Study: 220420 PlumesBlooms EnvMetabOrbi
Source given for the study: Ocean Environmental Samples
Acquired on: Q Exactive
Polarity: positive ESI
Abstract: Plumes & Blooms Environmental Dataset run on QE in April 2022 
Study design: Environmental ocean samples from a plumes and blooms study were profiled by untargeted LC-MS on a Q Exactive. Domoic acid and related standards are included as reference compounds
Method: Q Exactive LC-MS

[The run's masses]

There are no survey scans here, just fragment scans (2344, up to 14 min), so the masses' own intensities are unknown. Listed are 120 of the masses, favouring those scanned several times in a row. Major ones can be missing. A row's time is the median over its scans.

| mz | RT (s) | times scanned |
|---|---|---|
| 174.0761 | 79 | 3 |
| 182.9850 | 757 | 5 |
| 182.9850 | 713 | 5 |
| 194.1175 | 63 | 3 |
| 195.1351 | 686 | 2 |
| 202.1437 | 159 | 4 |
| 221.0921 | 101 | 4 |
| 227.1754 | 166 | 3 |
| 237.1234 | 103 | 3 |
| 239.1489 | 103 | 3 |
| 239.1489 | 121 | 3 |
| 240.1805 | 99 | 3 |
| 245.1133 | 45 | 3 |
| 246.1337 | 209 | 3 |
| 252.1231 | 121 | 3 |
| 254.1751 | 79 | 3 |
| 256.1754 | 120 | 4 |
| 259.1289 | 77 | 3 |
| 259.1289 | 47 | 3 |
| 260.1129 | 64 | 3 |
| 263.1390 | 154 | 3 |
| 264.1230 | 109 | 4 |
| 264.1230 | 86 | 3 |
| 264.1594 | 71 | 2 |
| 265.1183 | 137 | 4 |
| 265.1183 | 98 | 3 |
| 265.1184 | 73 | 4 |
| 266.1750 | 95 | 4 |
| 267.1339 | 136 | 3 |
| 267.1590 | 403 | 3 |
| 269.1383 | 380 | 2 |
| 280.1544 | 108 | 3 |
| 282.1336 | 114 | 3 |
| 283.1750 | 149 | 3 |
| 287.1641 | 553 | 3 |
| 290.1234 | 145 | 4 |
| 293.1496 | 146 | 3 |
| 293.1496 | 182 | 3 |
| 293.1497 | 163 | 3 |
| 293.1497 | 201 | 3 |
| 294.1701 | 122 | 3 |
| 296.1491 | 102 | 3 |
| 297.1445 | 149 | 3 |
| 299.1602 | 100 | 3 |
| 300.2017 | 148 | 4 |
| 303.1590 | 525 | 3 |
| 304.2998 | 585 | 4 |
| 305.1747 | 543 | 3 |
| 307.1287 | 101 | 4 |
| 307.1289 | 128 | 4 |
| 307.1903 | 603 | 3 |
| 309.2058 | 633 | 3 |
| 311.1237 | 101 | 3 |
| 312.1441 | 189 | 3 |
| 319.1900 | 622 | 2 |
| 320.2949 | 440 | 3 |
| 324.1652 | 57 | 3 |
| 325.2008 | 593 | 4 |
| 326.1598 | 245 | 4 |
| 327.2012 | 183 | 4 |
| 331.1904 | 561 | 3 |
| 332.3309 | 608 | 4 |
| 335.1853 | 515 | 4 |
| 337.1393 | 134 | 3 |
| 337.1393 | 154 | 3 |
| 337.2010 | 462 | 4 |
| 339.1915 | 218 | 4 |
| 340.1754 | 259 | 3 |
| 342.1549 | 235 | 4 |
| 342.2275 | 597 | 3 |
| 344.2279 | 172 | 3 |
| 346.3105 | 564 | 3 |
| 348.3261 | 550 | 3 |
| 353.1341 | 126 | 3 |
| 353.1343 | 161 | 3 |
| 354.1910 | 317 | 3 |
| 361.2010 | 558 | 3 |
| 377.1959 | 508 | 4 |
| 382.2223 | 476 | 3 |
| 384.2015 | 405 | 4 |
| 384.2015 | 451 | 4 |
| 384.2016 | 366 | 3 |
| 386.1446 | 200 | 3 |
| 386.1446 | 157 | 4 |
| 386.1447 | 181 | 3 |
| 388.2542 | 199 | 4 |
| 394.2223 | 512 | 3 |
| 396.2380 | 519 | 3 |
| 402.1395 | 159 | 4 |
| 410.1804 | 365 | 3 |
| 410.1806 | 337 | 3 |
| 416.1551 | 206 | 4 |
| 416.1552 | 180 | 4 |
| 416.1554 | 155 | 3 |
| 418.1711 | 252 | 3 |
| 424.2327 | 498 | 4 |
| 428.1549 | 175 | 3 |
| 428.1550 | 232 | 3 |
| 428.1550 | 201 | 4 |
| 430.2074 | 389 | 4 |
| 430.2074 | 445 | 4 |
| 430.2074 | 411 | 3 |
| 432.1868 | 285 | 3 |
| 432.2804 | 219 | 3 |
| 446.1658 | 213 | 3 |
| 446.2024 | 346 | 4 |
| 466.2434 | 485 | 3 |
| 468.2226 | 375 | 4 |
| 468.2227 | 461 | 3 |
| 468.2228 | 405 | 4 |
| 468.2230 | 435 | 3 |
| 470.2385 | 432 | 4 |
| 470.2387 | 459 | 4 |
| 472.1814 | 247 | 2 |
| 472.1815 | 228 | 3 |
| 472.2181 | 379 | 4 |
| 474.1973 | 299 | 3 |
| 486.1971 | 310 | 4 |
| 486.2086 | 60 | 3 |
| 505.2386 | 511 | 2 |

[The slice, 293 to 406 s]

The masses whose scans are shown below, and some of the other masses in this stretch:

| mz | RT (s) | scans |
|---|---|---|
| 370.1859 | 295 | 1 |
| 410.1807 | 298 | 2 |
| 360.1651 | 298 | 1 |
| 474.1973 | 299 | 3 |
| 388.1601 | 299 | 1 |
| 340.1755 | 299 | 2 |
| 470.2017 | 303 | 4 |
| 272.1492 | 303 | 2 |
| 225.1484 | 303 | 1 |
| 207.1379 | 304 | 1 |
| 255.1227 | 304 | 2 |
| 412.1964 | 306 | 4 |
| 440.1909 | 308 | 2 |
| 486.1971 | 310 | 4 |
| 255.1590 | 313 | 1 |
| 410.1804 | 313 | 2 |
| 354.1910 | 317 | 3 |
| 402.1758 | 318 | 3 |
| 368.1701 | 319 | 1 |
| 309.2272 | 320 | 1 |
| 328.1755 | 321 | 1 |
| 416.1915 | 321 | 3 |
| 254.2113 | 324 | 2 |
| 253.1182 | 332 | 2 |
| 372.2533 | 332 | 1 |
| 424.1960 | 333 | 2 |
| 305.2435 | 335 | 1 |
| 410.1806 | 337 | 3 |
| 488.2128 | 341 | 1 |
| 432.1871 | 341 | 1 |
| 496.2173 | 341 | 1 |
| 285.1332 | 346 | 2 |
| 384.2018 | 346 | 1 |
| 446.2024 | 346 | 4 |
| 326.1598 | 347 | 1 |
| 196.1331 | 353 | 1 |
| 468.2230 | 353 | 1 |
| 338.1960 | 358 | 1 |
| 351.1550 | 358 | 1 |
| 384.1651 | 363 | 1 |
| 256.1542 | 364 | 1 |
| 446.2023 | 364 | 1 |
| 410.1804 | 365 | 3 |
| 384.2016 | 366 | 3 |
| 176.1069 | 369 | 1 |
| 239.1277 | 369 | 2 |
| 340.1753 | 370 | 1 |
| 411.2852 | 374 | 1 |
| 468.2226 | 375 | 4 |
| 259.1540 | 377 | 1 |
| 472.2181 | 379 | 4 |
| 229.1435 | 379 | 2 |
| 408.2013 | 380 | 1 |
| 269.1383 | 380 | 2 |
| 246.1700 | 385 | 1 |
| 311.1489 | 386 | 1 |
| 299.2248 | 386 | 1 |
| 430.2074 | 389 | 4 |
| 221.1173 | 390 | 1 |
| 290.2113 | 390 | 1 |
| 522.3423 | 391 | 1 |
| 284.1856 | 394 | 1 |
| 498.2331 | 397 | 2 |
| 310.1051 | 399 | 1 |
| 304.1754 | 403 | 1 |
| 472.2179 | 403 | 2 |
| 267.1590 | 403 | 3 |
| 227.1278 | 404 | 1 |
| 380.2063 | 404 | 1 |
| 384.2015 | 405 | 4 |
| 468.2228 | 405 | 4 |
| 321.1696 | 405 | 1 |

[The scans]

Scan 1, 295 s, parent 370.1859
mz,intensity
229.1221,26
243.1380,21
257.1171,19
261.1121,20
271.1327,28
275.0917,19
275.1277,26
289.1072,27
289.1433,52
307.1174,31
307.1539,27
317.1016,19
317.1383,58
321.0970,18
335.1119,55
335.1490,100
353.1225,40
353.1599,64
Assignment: Likely formula C18H24O7 ([M+NH4]+, ion C18H28NO7+).
Peaks: m/z 353.1599 C18H25O7+ loss of NH3; m/z 335.1490 C18H23O6+ loss of H2O + NH3; m/z 317.1383 C18H21O5+ loss of 2 H2O + NH3; m/z 307.1539 C17H23O5+ loss of CH5NO2; m/z 307.1174 C16H19O6+; m/z 289.1433 C17H21O4+; m/z 289.1072 C16H17O5+; m/z 275.1277 C16H19O4+; m/z 275.0917 C15H15O5+; m/z 271.1327 C17H19O3+; m/z 261.1121 C15H17O4+; m/z 257.1171 C16H17O3+; m/z 243.1380 C16H19O2+; m/z 229.1221 C15H17O2+

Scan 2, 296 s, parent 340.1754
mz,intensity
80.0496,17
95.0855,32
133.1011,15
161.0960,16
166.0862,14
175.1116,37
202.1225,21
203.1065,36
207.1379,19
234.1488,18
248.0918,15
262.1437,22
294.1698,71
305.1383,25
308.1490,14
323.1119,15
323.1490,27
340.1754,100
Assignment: Ion formula C17H26NO6+; adduct and structure open.
Peaks: m/z 340.1754 C17H26NO6+ (precursor); m/z 323.1490 C17H23O6+ loss of NH3; m/z 308.1490 C16H22NO5+ loss of CH4O; m/z 305.1383 C17H21O5+ loss of H2O + NH3; m/z 294.1698 C16H24NO4+ loss of CH2O2; m/z 262.1437 C15H20NO3+ loss of C2H6O3; m/z 234.1488 C14H20NO2+; m/z 207.1379 C13H19O2+; m/z 203.1065 C13H15O2+; m/z 202.1225 C13H16NO+; m/z 175.1116 C12H15O+; m/z 166.0862 C9H12NO2+; m/z 161.0960 C11H13O+; m/z 133.1011 C10H13+; m/z 95.0855 C7H11+; m/z 80.0496 C5H6N+

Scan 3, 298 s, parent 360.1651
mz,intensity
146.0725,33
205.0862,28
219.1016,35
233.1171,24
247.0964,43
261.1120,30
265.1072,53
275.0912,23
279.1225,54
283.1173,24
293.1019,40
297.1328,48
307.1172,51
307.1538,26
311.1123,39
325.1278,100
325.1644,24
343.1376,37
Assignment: Likely formula C16H22O8 ([M+NH4]+, ion C16H26NO8+).
Peaks: m/z 325.1278 C16H21O7+ loss of H2O + NH3; m/z 311.1123 C15H19O7+; m/z 307.1172 C16H19O6+ loss of 2 H2O + NH3; m/z 297.1328 C15H21O6+ loss of CH5NO2; m/z 293.1019 C15H17O6+; m/z 283.1173 C14H19O6+ loss of C2H7NO2; m/z 279.1225 C15H19O5+; m/z 275.0912 C15H15O5+; m/z 265.1072 C14H17O5+; m/z 261.1120 C15H17O4+; m/z 247.0964 C14H15O4+; m/z 233.1171 C14H17O3+; m/z 219.1016 C13H15O3+; m/z 146.0725 C10H10O+•

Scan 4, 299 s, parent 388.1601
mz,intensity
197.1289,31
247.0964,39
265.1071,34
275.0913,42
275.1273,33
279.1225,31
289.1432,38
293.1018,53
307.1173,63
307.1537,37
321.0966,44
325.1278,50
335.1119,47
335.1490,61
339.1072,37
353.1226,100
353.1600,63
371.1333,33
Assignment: Likely formula C17H22O9 ([M+NH4]+, ion C17H26NO9+).
Peaks: m/z 371.1333 C17H23O9+ loss of NH3; m/z 353.1226 C17H21O8+ loss of H2O + NH3; m/z 339.1072 C16H19O8+; m/z 335.1119 C17H19O7+ loss of 2 H2O + NH3; m/z 325.1278 C16H21O7+ loss of CH5NO2; m/z 321.0966 C16H17O7+; m/z 307.1173 C16H19O6+; m/z 293.1018 C15H17O6+; m/z 279.1225 C15H19O5+; m/z 275.1273 C16H19O4+; m/z 275.0913 C15H15O5+; m/z 265.1071 C14H17O5+; m/z 247.0964 C14H15O4+

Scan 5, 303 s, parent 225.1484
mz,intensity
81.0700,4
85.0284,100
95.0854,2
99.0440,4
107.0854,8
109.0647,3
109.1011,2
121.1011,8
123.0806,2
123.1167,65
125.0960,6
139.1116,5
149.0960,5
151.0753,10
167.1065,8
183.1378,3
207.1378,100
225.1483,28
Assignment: Likely formula C13H20O3 ([M+H]+, ion C13H21O3+).
Peaks: m/z 225.1483 C13H21O3+ (precursor); m/z 207.1378 C13H19O2+ loss of H2O; m/z 167.1065 C10H15O2+ loss of C3H6O; m/z 151.0753 C9H11O2+ loss of C4H10O; m/z 149.0960 C10H13O+ loss of C3H8O2; m/z 139.1116 C9H15O+ loss of C4H6O2; m/z 125.0960 C8H13O+; m/z 123.1167 C9H15+; m/z 121.1011 C9H13+; m/z 107.0854 C8H11+; m/z 85.0284 C4H5O2+

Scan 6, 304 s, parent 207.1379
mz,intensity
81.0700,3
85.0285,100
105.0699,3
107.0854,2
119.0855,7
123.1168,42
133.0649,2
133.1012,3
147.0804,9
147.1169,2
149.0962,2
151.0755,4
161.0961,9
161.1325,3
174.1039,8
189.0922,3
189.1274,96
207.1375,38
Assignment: Elutes with scan 5, and the two masses fit one molecule, C13H20O3, as [M+H]+ there and [M+H-H2O]+ here. That would make the ion C13H19O2+.
Peaks: m/z 207.1375 C13H19O2+ (precursor); m/z 189.1274 C13H17O+ loss of H2O; m/z 161.0961 C11H13O+ loss of C2H6O; m/z 151.0755 C9H11O2+ loss of C4H8; m/z 147.0804 C10H11O+ loss of C3H8O; m/z 123.1168 C9H15+ loss of C4H4O2; m/z 119.0855 C9H11+ loss of C4H8O2; m/z 85.0285 C4H5O2+

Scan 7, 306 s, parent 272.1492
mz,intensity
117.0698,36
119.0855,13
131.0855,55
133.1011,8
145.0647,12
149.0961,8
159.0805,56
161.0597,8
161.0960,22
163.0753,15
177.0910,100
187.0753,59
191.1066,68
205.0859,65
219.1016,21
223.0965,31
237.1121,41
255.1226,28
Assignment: Likely formula C13H18O5 ([M+NH4]+, ion C13H22NO5+).
Peaks: m/z 255.1226 C13H19O5+ loss of NH3; m/z 237.1121 C13H17O4+ loss of H2O + NH3; m/z 223.0965 C12H15O4+; m/z 219.1016 C13H15O3+ loss of 2 H2O + NH3; m/z 205.0859 C12H13O3+; m/z 191.1066 C12H15O2+; m/z 187.0753 C12H11O2+; m/z 177.0910 C11H13O2+; m/z 163.0753 C10H11O2+; m/z 161.0960 C11H13O+; m/z 161.0597 C10H9O2+; m/z 159.0805 C11H11O+; m/z 149.0961 C10H13O+; m/z 145.0647 C10H9O+; m/z 133.1011 C10H13+; m/z 131.0855 C10H11+; m/z 119.0855 C9H11+; m/z 117.0698 C9H9+

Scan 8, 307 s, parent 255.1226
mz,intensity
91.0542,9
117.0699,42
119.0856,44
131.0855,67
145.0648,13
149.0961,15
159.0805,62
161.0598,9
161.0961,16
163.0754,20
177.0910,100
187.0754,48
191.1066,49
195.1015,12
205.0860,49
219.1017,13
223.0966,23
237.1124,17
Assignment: Comes out with scan 7, and together they fit one molecule, C13H18O5, as [M+NH4]+ there and [M+H]+ here. That would make the ion C13H19O5+.
Peaks: m/z 237.1124 C13H17O4+ loss of H2O; m/z 223.0966 C12H15O4+ loss of CH4O; m/z 219.1017 C13H15O3+ loss of 2 H2O; m/z 205.0860 C12H13O3+; m/z 195.1015 C11H15O3+ loss of C2H4O2; m/z 191.1066 C12H15O2+ loss of CH2O2 + H2O; m/z 187.0754 C12H11O2+; m/z 177.0910 C11H13O2+ loss of C2H6O3; m/z 163.0754 C10H11O2+ loss of C3H8O3; m/z 161.0961 C11H13O+ loss of C2H6O4; m/z 161.0598 C10H9O2+; m/z 159.0805 C11H11O+; m/z 149.0961 C10H13O+; m/z 145.0648 C10H9O+; m/z 131.0855 C10H11+; m/z 119.0856 C9H11+; m/z 117.0699 C9H9+; m/z 91.0542 C7H7+

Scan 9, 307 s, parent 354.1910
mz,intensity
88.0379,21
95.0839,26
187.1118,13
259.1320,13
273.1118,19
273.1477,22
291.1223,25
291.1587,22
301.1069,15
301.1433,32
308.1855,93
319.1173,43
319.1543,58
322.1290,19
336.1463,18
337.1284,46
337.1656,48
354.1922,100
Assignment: Likely formula C18H27NO6 ([M+H]+, ion C18H28NO6+). Class: Carboxylic acids and derivatives.
Peaks: m/z 354.1922 C18H28NO6+ (precursor); m/z 337.1656 C18H25O6+ loss of NH3; m/z 319.1543 C18H23O5+ loss of H2O + NH3; m/z 308.1855 C17H26NO4+ loss of CH2O2; m/z 301.1433 C18H21O4+ loss of 2 H2O + NH3; m/z 291.1587 C17H23O4+ loss of CH5NO2; m/z 291.1223 C16H19O5+; m/z 273.1477 C17H21O3+; m/z 273.1118 C16H17O4+; m/z 259.1320 C16H19O3+; m/z 187.1118 C13H15O+

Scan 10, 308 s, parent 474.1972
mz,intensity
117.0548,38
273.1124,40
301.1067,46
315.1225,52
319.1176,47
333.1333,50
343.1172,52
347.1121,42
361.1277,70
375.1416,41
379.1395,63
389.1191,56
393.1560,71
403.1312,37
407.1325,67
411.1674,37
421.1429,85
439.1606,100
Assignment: Ion formula C21H32NO11+; adduct and structure open.
Peaks: m/z 439.1606 C21H27O10+ loss of H2O + NH3; m/z 379.1395 C19H23O8+; m/z 361.1277 C19H21O7+; m/z 347.1121 C18H19O7+; m/z 343.1172 C19H19O6+; m/z 333.1333 C18H21O6+; m/z 315.1225 C18H19O5+; m/z 117.0548 C5H9O3+

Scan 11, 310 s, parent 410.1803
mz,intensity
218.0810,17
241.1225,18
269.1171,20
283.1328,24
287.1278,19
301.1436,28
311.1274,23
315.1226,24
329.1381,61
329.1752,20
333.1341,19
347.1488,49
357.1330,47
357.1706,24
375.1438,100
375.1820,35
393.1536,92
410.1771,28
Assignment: Likely formula C20H24O8 ([M+NH4]+, ion C20H28NO8+).
Peaks: m/z 410.1771 C20H28NO8+ (precursor); m/z 393.1536 C20H25O8+ loss of NH3; m/z 375.1438 C20H23O7+ loss of H2O + NH3; m/z 357.1330 C20H21O6+ loss of 2 H2O + NH3; m/z 347.1488 C19H23O6+ loss of CH5NO2; m/z 333.1341 C18H21O6+ loss of C2H7NO2; m/z 329.1381 C19H21O5+; m/z 315.1226 C18H19O5+; m/z 311.1274 C19H19O4+; m/z 301.1436 C18H21O4+; m/z 287.1278 C17H19O4+; m/z 283.1328 C18H19O3+; m/z 269.1171 C17H17O3+; m/z 241.1225 C16H17O2+; m/z 218.0810 C12H12NO3+

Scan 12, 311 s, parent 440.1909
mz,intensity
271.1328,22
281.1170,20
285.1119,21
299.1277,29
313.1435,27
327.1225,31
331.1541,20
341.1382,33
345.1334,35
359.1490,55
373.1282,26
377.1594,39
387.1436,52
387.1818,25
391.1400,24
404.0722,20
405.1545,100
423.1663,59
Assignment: Likely formula C21H26O9 ([M+NH4]+, ion C21H30NO9+).
Peaks: m/z 423.1663 C21H27O9+ loss of NH3; m/z 405.1545 C21H25O8+ loss of H2O + NH3; m/z 391.1400 C20H23O8+; m/z 387.1436 C21H23O7+ loss of 2 H2O + NH3; m/z 377.1594 C20H25O7+ loss of CH5NO2; m/z 373.1282 C20H21O7+; m/z 359.1490 C20H23O6+; m/z 345.1334 C19H21O6+; m/z 341.1382 C20H21O5+; m/z 331.1541 C19H23O5+; m/z 327.1225 C19H19O5+; m/z 313.1435 C19H21O4+; m/z 299.1277 C18H19O4+; m/z 281.1170 C18H17O3+; m/z 271.1328 C17H19O3+

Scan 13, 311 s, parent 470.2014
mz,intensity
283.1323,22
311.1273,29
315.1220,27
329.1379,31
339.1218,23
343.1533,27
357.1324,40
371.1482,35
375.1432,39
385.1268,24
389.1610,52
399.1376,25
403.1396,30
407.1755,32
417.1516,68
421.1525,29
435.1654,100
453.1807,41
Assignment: Likely formula C22H28O10 ([M+NH4]+, ion C22H32NO10+).
Peaks: m/z 435.1654 C22H27O9+ loss of H2O + NH3; m/z 403.1396 C21H23O8+; m/z 375.1432 C20H23O7+; m/z 371.1482 C21H23O6+; m/z 357.1324 C20H21O6+; m/z 343.1533 C20H23O5+; m/z 339.1218 C20H19O5+; m/z 329.1379 C19H21O5+; m/z 311.1273 C19H19O4+

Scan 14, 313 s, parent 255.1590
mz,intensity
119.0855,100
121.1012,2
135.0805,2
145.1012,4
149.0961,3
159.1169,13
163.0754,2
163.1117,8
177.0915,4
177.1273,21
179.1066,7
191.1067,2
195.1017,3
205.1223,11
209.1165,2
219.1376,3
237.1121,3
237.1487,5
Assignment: Ion formula C14H23O4+; adduct and structure open.
Peaks: m/z 237.1487 C14H21O3+ loss of H2O; m/z 205.1223 C13H17O2+; m/z 179.1066 C11H15O2+ loss of C3H8O2; m/z 177.1273 C12H17O+ loss of C2H6O3; m/z 163.1117 C11H15O+ loss of C3H8O3; m/z 159.1169 C12H15+; m/z 119.0855 C9H11+

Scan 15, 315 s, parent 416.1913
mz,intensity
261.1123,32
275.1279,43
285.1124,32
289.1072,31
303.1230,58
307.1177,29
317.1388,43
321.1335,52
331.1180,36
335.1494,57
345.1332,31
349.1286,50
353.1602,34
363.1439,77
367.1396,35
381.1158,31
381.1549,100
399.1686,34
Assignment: Likely formula C19H26O9 ([M+NH4]+, ion C19H30NO9+).
Peaks: m/z 381.1549 C19H25O8+ loss of H2O + NH3; m/z 367.1396 C18H23O8+; m/z 363.1439 C19H23O7+ loss of 2 H2O + NH3; m/z 353.1602 C18H25O7+ loss of CH5NO2; m/z 349.1286 C18H21O7+; m/z 345.1332 C19H21O6+; m/z 335.1494 C18H23O6+; m/z 331.1180 C18H19O6+; m/z 321.1335 C17H21O6+; m/z 317.1388 C18H21O5+; m/z 307.1177 C16H19O6+; m/z 303.1230 C17H19O5+; m/z 289.1072 C16H17O5+; m/z 285.1124 C17H17O4+; m/z 275.1279 C16H19O4+

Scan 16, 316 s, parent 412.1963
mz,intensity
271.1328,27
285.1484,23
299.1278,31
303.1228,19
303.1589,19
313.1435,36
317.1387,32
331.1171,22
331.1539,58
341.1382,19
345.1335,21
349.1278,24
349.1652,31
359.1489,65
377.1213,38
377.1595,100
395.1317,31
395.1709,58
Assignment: Likely formula C20H26O8 ([M+NH4]+, ion C20H30NO8+).
Peaks: m/z 395.1709 C20H27O8+ loss of NH3; m/z 377.1595 C20H25O7+ loss of H2O + NH3; m/z 359.1489 C20H23O6+ loss of 2 H2O + NH3; m/z 349.1652 C19H25O6+ loss of CH5NO2; m/z 349.1278 C18H21O7+; m/z 345.1335 C19H21O6+; m/z 341.1382 C20H21O5+; m/z 331.1539 C19H23O5+; m/z 331.1171 C18H19O6+; m/z 317.1387 C18H21O5+; m/z 313.1435 C19H21O4+; m/z 303.1589 C18H23O4+; m/z 303.1228 C17H19O5+; m/z 299.1278 C18H19O4+; m/z 285.1484 C18H21O3+; m/z 271.1328 C17H19O3+

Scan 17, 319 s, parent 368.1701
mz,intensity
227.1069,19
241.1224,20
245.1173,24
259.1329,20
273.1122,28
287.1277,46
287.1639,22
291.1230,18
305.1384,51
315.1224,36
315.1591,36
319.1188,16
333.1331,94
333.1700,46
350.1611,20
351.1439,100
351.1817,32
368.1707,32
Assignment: Ion formula C18H26NO7+; adduct and structure open.
Peaks: m/z 368.1707 C18H26NO7+ (precursor); m/z 351.1439 C18H23O7+ loss of NH3; m/z 333.1331 C18H21O6+ loss of H2O + NH3; m/z 315.1224 C18H19O5+ loss of 2 H2O + NH3; m/z 305.1384 C17H21O5+ loss of CH5NO2; m/z 291.1230 C16H19O5+ loss of C2H7NO2; m/z 287.1277 C17H19O4+; m/z 273.1122 C16H17O4+; m/z 259.1329 C16H19O3+; m/z 245.1173 C15H17O3+; m/z 241.1224 C16H17O2+; m/z 227.1069 C15H15O2+

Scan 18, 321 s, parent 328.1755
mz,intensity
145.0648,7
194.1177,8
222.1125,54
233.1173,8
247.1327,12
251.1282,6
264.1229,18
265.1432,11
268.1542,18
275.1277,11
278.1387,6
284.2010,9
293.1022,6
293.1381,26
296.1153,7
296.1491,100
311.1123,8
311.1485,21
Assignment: Ion formula C16H26NO6+; adduct and structure open.
Peaks: m/z 311.1485 C16H23O6+ loss of NH3; m/z 296.1491 C15H22NO5+ loss of CH4O; m/z 293.1381 C16H21O5+ loss of H2O + NH3; m/z 278.1387 C15H20NO4+; m/z 275.1277 C16H19O4+ loss of 2 H2O + NH3; m/z 268.1542 C14H22NO4+ loss of C2H4O2; m/z 265.1432 C15H21O4+ loss of CH5NO2; m/z 264.1229 C14H18NO4+; m/z 251.1282 C14H19O4+ loss of C2H7NO2; m/z 247.1327 C15H19O3+; m/z 233.1173 C14H17O3+; m/z 222.1125 C12H16NO3+; m/z 194.1177 C11H16NO2+; m/z 145.0648 C10H9O+

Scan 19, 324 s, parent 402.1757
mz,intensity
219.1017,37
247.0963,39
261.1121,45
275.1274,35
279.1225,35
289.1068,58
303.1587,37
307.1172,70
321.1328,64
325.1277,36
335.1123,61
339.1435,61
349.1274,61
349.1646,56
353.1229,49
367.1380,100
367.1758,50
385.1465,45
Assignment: Likely formula C18H24O9 ([M+NH4]+, ion C18H28NO9+).
Peaks: m/z 367.1380 C18H23O8+ loss of H2O + NH3; m/z 353.1229 C17H21O8+; m/z 349.1274 C18H21O7+ loss of 2 H2O + NH3; m/z 339.1435 C17H23O7+ loss of CH5NO2; m/z 335.1123 C17H19O7+; m/z 325.1277 C16H21O7+ loss of C2H7NO2; m/z 321.1328 C17H21O6+; m/z 307.1172 C16H19O6+; m/z 289.1068 C16H17O5+; m/z 279.1225 C15H19O5+; m/z 275.1274 C16H19O4+; m/z 261.1121 C15H17O4+; m/z 219.1017 C13H15O3+

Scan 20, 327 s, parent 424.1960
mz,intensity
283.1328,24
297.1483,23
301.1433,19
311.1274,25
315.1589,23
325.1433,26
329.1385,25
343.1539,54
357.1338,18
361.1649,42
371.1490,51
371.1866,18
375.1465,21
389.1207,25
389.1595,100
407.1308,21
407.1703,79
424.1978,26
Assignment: Likely formula C21H26O8 ([M+NH4]+, ion C21H30NO8+).
Peaks: m/z 424.1978 C21H30NO8+ (precursor); m/z 407.1703 C21H27O8+ loss of NH3; m/z 389.1595 C21H25O7+ loss of H2O + NH3; m/z 371.1490 C21H23O6+ loss of 2 H2O + NH3; m/z 361.1649 C20H25O6+ loss of CH5NO2; m/z 357.1338 C20H21O6+; m/z 343.1539 C20H23O5+; m/z 329.1385 C19H21O5+; m/z 325.1433 C20H21O4+; m/z 315.1589 C19H23O4+; m/z 311.1274 C19H19O4+; m/z 301.1433 C18H21O4+; m/z 297.1483 C19H21O3+; m/z 283.1328 C18H19O3+

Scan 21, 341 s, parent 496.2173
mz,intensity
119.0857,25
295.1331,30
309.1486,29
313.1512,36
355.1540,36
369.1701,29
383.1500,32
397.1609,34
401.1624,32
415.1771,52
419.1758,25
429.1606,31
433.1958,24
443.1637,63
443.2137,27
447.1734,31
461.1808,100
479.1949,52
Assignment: Ion formula C24H34NO10+; adduct and structure open.
Peaks: m/z 461.1808 C24H29O9+ loss of H2O + NH3; m/z 383.1500 C22H23O6+; m/z 369.1701 C22H25O5+; m/z 355.1540 C21H23O5+; m/z 313.1512 C15H23NO6+•; m/z 119.0857 C9H11+

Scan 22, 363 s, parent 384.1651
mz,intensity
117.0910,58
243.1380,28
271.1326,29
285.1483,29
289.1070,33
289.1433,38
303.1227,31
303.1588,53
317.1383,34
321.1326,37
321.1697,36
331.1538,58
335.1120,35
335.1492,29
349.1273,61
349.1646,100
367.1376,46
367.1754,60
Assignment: Likely formula C18H22O8 ([M+NH4]+, ion C18H26NO8+).
Peaks: m/z 349.1273 C18H21O7+ loss of H2O + NH3; m/z 335.1120 C17H19O7+; m/z 321.1326 C17H21O6+ loss of CH5NO2; m/z 303.1227 C17H19O5+; m/z 289.1433 C17H21O4+ loss of CH5NO4; m/z 289.1070 C16H17O5+; m/z 271.1326 C17H19O3+; m/z 243.1380 C16H19O2+; m/z 117.0910 C6H13O2+

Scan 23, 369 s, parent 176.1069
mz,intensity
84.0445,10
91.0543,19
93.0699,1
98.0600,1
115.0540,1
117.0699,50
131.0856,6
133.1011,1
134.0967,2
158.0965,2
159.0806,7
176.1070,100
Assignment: Likely formula C11H13NO ([M+H]+, ion C11H14NO+).
Peaks: m/z 176.1070 C11H14NO+ (precursor); m/z 159.0806 C11H11O+ loss of NH3; m/z 134.0967 C9H12N+ loss of C2H2O; m/z 131.0856 C10H11+ loss of CH3NO; m/z 117.0699 C9H9+ loss of C2H5NO; m/z 91.0543 C7H7+ loss of C4H7NO; m/z 84.0445 C4H6NO+ loss of C7H8
Chance of each structure: O=C1CCC(Cc2ccccc2)N1 as [M+H]+ 0.20; 4-amino-5-phenylpentanoic acid, NC(CCC(=O)O)Cc1ccccc1 as [M+H-H2O]+ 0.03; none of these 0.77

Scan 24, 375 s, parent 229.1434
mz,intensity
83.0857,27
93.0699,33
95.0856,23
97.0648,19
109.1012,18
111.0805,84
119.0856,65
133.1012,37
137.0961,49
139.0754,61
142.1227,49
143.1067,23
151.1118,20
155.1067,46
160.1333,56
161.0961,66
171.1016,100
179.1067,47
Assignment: Likely formula C12H20O4 ([M+H]+, ion C12H21O4+).
Peaks: m/z 179.1067 C11H15O2+; m/z 171.1016 C9H15O3+ loss of C3H6O; m/z 161.0961 C11H13O+; m/z 155.1067 C9H15O2+ loss of C3H6O2; m/z 151.1118 C10H15O+ loss of C2H6O3; m/z 143.1067 C8H15O2+ loss of C4H6O2; m/z 139.0754 C8H11O2+ loss of C4H10O2; m/z 137.0961 C9H13O+ loss of C3H8O3; m/z 133.1012 C10H13+; m/z 119.0856 C9H11+; m/z 111.0805 C7H11O+; m/z 109.1012 C8H13+; m/z 97.0648 C6H9O+; m/z 95.0856 C7H11+; m/z 93.0699 C7H9+; m/z 83.0857 C6H11+

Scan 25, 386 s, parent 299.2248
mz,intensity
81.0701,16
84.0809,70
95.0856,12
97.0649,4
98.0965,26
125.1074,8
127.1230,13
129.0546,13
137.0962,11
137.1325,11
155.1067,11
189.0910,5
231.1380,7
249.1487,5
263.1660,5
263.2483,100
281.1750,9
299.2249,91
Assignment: Precursor loses HCl to 263.2483. Fragments with one fitting formula: 137.1325 C10H17+, 127.1230 C7H15N2+, 125.1074 C7H13N2+, 98.0965 C6H12N+, 95.0856 C7H11+, 84.0809 C5H10N+, 81.0701 C6H9+. Possible markers: 84.0809 (lysine or pipecolate immonium). Tentative formulas, best first: C17H32ClN2+ 0.12.

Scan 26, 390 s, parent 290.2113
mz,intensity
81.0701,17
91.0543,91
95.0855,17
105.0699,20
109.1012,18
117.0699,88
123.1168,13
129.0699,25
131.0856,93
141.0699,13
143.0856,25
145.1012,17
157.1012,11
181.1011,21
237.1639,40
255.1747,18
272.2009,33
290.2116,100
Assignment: Ion formula C18H28NO2+; adduct and structure open.
Peaks: m/z 290.2116 C18H28NO2+ (precursor); m/z 272.2009 C18H26NO+ loss of H2O; m/z 255.1747 C18H23O+ loss of H2O + NH3; m/z 237.1639 C18H21+ loss of 2 H2O + NH3; m/z 157.1012 C12H13+; m/z 145.1012 C11H13+; m/z 143.0856 C11H11+; m/z 141.0699 C11H9+; m/z 131.0856 C10H11+; m/z 129.0699 C10H9+; m/z 123.1168 C9H15+; m/z 117.0699 C9H9+; m/z 109.1012 C8H13+; m/z 105.0699 C8H9+; m/z 95.0855 C7H11+; m/z 91.0543 C7H7+; m/z 81.0701 C6H9+

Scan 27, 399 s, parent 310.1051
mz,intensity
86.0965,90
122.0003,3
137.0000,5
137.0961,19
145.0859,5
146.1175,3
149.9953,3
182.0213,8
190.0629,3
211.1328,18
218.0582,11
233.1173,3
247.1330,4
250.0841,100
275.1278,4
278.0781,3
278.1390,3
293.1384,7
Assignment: Precursor loses C2H4O2 to 250.0841. Fragments with one fitting formula: 137.0961 C9H13O+, 86.0965 C5H12N+. Possible markers: 86.0965 (leucine or isoleucine immonium). Tentative formulas, best first: C16H17NNaO4+ 0.12; C11H21NO7P+ 0.10.

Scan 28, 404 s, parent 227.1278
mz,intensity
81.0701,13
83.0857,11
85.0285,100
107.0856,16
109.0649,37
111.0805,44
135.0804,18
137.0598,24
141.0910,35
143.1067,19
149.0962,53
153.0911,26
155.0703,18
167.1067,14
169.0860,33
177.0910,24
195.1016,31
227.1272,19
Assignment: Likely formula C12H18O4 ([M+H]+, ion C12H19O4+).
Peaks: m/z 227.1272 C12H19O4+ (precursor); m/z 195.1016 C11H15O3+ loss of CH4O; m/z 177.0910 C11H13O2+; m/z 169.0860 C9H13O3+ loss of C3H6O; m/z 167.1067 C10H15O2+ loss of C2H4O2; m/z 155.0703 C8H11O3+ loss of C4H8O; m/z 153.0911 C9H13O2+ loss of C3H6O2; m/z 149.0962 C10H13O+ loss of C2H6O3; m/z 143.1067 C8H15O2+ loss of C4H4O2; m/z 141.0910 C8H13O2+ loss of C4H6O2; m/z 137.0598 C8H9O2+ loss of C4H10O2; m/z 135.0804 C9H11O+ loss of C3H8O3; m/z 111.0805 C7H11O+; m/z 109.0649 C7H9O+; m/z 107.0856 C8H11+; m/z 85.0285 C4H5O2+; m/z 83.0857 C6H11+; m/z 81.0701 C6H9+

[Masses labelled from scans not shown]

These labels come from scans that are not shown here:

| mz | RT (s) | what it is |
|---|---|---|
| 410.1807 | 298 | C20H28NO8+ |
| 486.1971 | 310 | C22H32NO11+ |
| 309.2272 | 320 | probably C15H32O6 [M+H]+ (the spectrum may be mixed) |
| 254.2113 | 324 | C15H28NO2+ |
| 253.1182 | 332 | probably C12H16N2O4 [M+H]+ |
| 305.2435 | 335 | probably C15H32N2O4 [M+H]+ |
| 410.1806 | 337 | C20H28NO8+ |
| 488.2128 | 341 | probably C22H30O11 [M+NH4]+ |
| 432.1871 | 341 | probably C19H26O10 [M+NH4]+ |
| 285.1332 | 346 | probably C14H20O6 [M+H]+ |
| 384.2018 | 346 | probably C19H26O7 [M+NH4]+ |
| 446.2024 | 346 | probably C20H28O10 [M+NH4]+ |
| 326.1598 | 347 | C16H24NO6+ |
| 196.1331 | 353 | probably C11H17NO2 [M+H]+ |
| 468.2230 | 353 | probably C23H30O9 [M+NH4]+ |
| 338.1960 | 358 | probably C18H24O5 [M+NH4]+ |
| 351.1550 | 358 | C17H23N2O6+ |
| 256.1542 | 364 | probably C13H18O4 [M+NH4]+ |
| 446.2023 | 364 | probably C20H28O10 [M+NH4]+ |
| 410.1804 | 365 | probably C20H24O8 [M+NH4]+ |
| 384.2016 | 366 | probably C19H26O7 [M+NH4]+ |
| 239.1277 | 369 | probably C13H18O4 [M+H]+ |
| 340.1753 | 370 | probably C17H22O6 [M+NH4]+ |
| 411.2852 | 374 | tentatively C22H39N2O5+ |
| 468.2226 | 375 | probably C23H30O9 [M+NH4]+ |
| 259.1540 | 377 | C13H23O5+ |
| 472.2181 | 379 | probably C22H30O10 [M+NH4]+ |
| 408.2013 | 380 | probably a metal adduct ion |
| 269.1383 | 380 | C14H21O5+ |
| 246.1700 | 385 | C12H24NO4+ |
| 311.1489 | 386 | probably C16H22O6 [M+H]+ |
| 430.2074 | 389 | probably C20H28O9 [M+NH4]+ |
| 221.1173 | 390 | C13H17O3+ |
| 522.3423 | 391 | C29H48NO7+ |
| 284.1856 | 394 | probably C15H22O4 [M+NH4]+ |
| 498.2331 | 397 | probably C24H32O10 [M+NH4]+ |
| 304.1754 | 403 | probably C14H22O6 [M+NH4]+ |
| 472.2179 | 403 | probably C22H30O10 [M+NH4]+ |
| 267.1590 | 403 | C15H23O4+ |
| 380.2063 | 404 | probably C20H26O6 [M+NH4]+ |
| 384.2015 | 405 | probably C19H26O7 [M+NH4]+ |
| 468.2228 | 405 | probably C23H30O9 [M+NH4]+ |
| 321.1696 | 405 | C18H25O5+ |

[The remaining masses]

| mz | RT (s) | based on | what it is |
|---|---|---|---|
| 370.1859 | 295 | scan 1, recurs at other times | probably C18H24O7 [M+NH4]+ (perhaps background, or a peak's tail) |
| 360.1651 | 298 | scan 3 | probably C16H22O8 [M+NH4]+ |
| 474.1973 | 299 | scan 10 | C21H32NO11+ |
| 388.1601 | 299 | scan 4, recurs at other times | probably C17H22O9 [M+NH4]+ (perhaps background, or a peak's tail) |
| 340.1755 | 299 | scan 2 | C17H26NO6+ |
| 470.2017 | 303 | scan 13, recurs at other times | probably C22H28O10 [M+NH4]+ (perhaps background, or a peak's tail) |
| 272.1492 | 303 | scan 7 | probably C13H18O5 [M+NH4]+ |
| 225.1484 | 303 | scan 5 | probably C13H20O3 [M+H]+ |
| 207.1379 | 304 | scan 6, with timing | probably [M+H-H2O]+ of the molecule that gives 225.1484 (C13H20O3) |
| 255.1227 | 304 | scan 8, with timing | probably [M+H]+ of the molecule that gives 272.1492 (C13H18O5) |
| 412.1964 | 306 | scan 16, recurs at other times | probably C20H26O8 [M+NH4]+ (perhaps background, or a peak's tail) |
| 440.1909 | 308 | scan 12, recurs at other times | probably C21H26O9 [M+NH4]+ (perhaps background, or a peak's tail) |
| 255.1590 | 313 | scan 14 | C14H23O4+ |
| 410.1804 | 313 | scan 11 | probably C20H24O8 [M+NH4]+ |
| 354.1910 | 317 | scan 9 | probably C18H27NO6 [M+H]+ |
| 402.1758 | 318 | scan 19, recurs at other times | probably C18H24O9 [M+NH4]+ (perhaps background, or a peak's tail) |
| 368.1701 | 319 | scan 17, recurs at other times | C18H26NO7+ (perhaps background, or a peak's tail) |
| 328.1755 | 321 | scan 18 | C16H26NO6+ |
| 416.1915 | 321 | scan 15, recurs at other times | probably C19H26O9 [M+NH4]+ (perhaps background, or a peak's tail) |
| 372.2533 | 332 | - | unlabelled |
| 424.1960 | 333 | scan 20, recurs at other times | probably C21H26O8 [M+NH4]+ (perhaps background, or a peak's tail) |
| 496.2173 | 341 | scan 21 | C24H34NO10+ |
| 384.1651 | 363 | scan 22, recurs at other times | probably C18H22O8 [M+NH4]+ (perhaps background, or a peak's tail) |
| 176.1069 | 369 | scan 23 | probably C11H13NO [M+H]+ |
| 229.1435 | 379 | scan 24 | probably C12H20O4 [M+H]+ |
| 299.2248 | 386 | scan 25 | unlabelled |
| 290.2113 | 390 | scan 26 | C18H28NO2+ |
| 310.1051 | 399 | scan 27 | unlabelled |
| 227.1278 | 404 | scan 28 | probably C12H18O4 [M+H]+ |

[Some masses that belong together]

- At 303 s, 2 masses probably come from one molecule, C13H18O5: 272.1492 [M+NH4]+ and 255.1227 [M+H]+.
- At 303 s, 2 masses probably come from one molecule, C13H20O3: 225.1484 [M+H]+ and 207.1379 [M+H-H2O]+.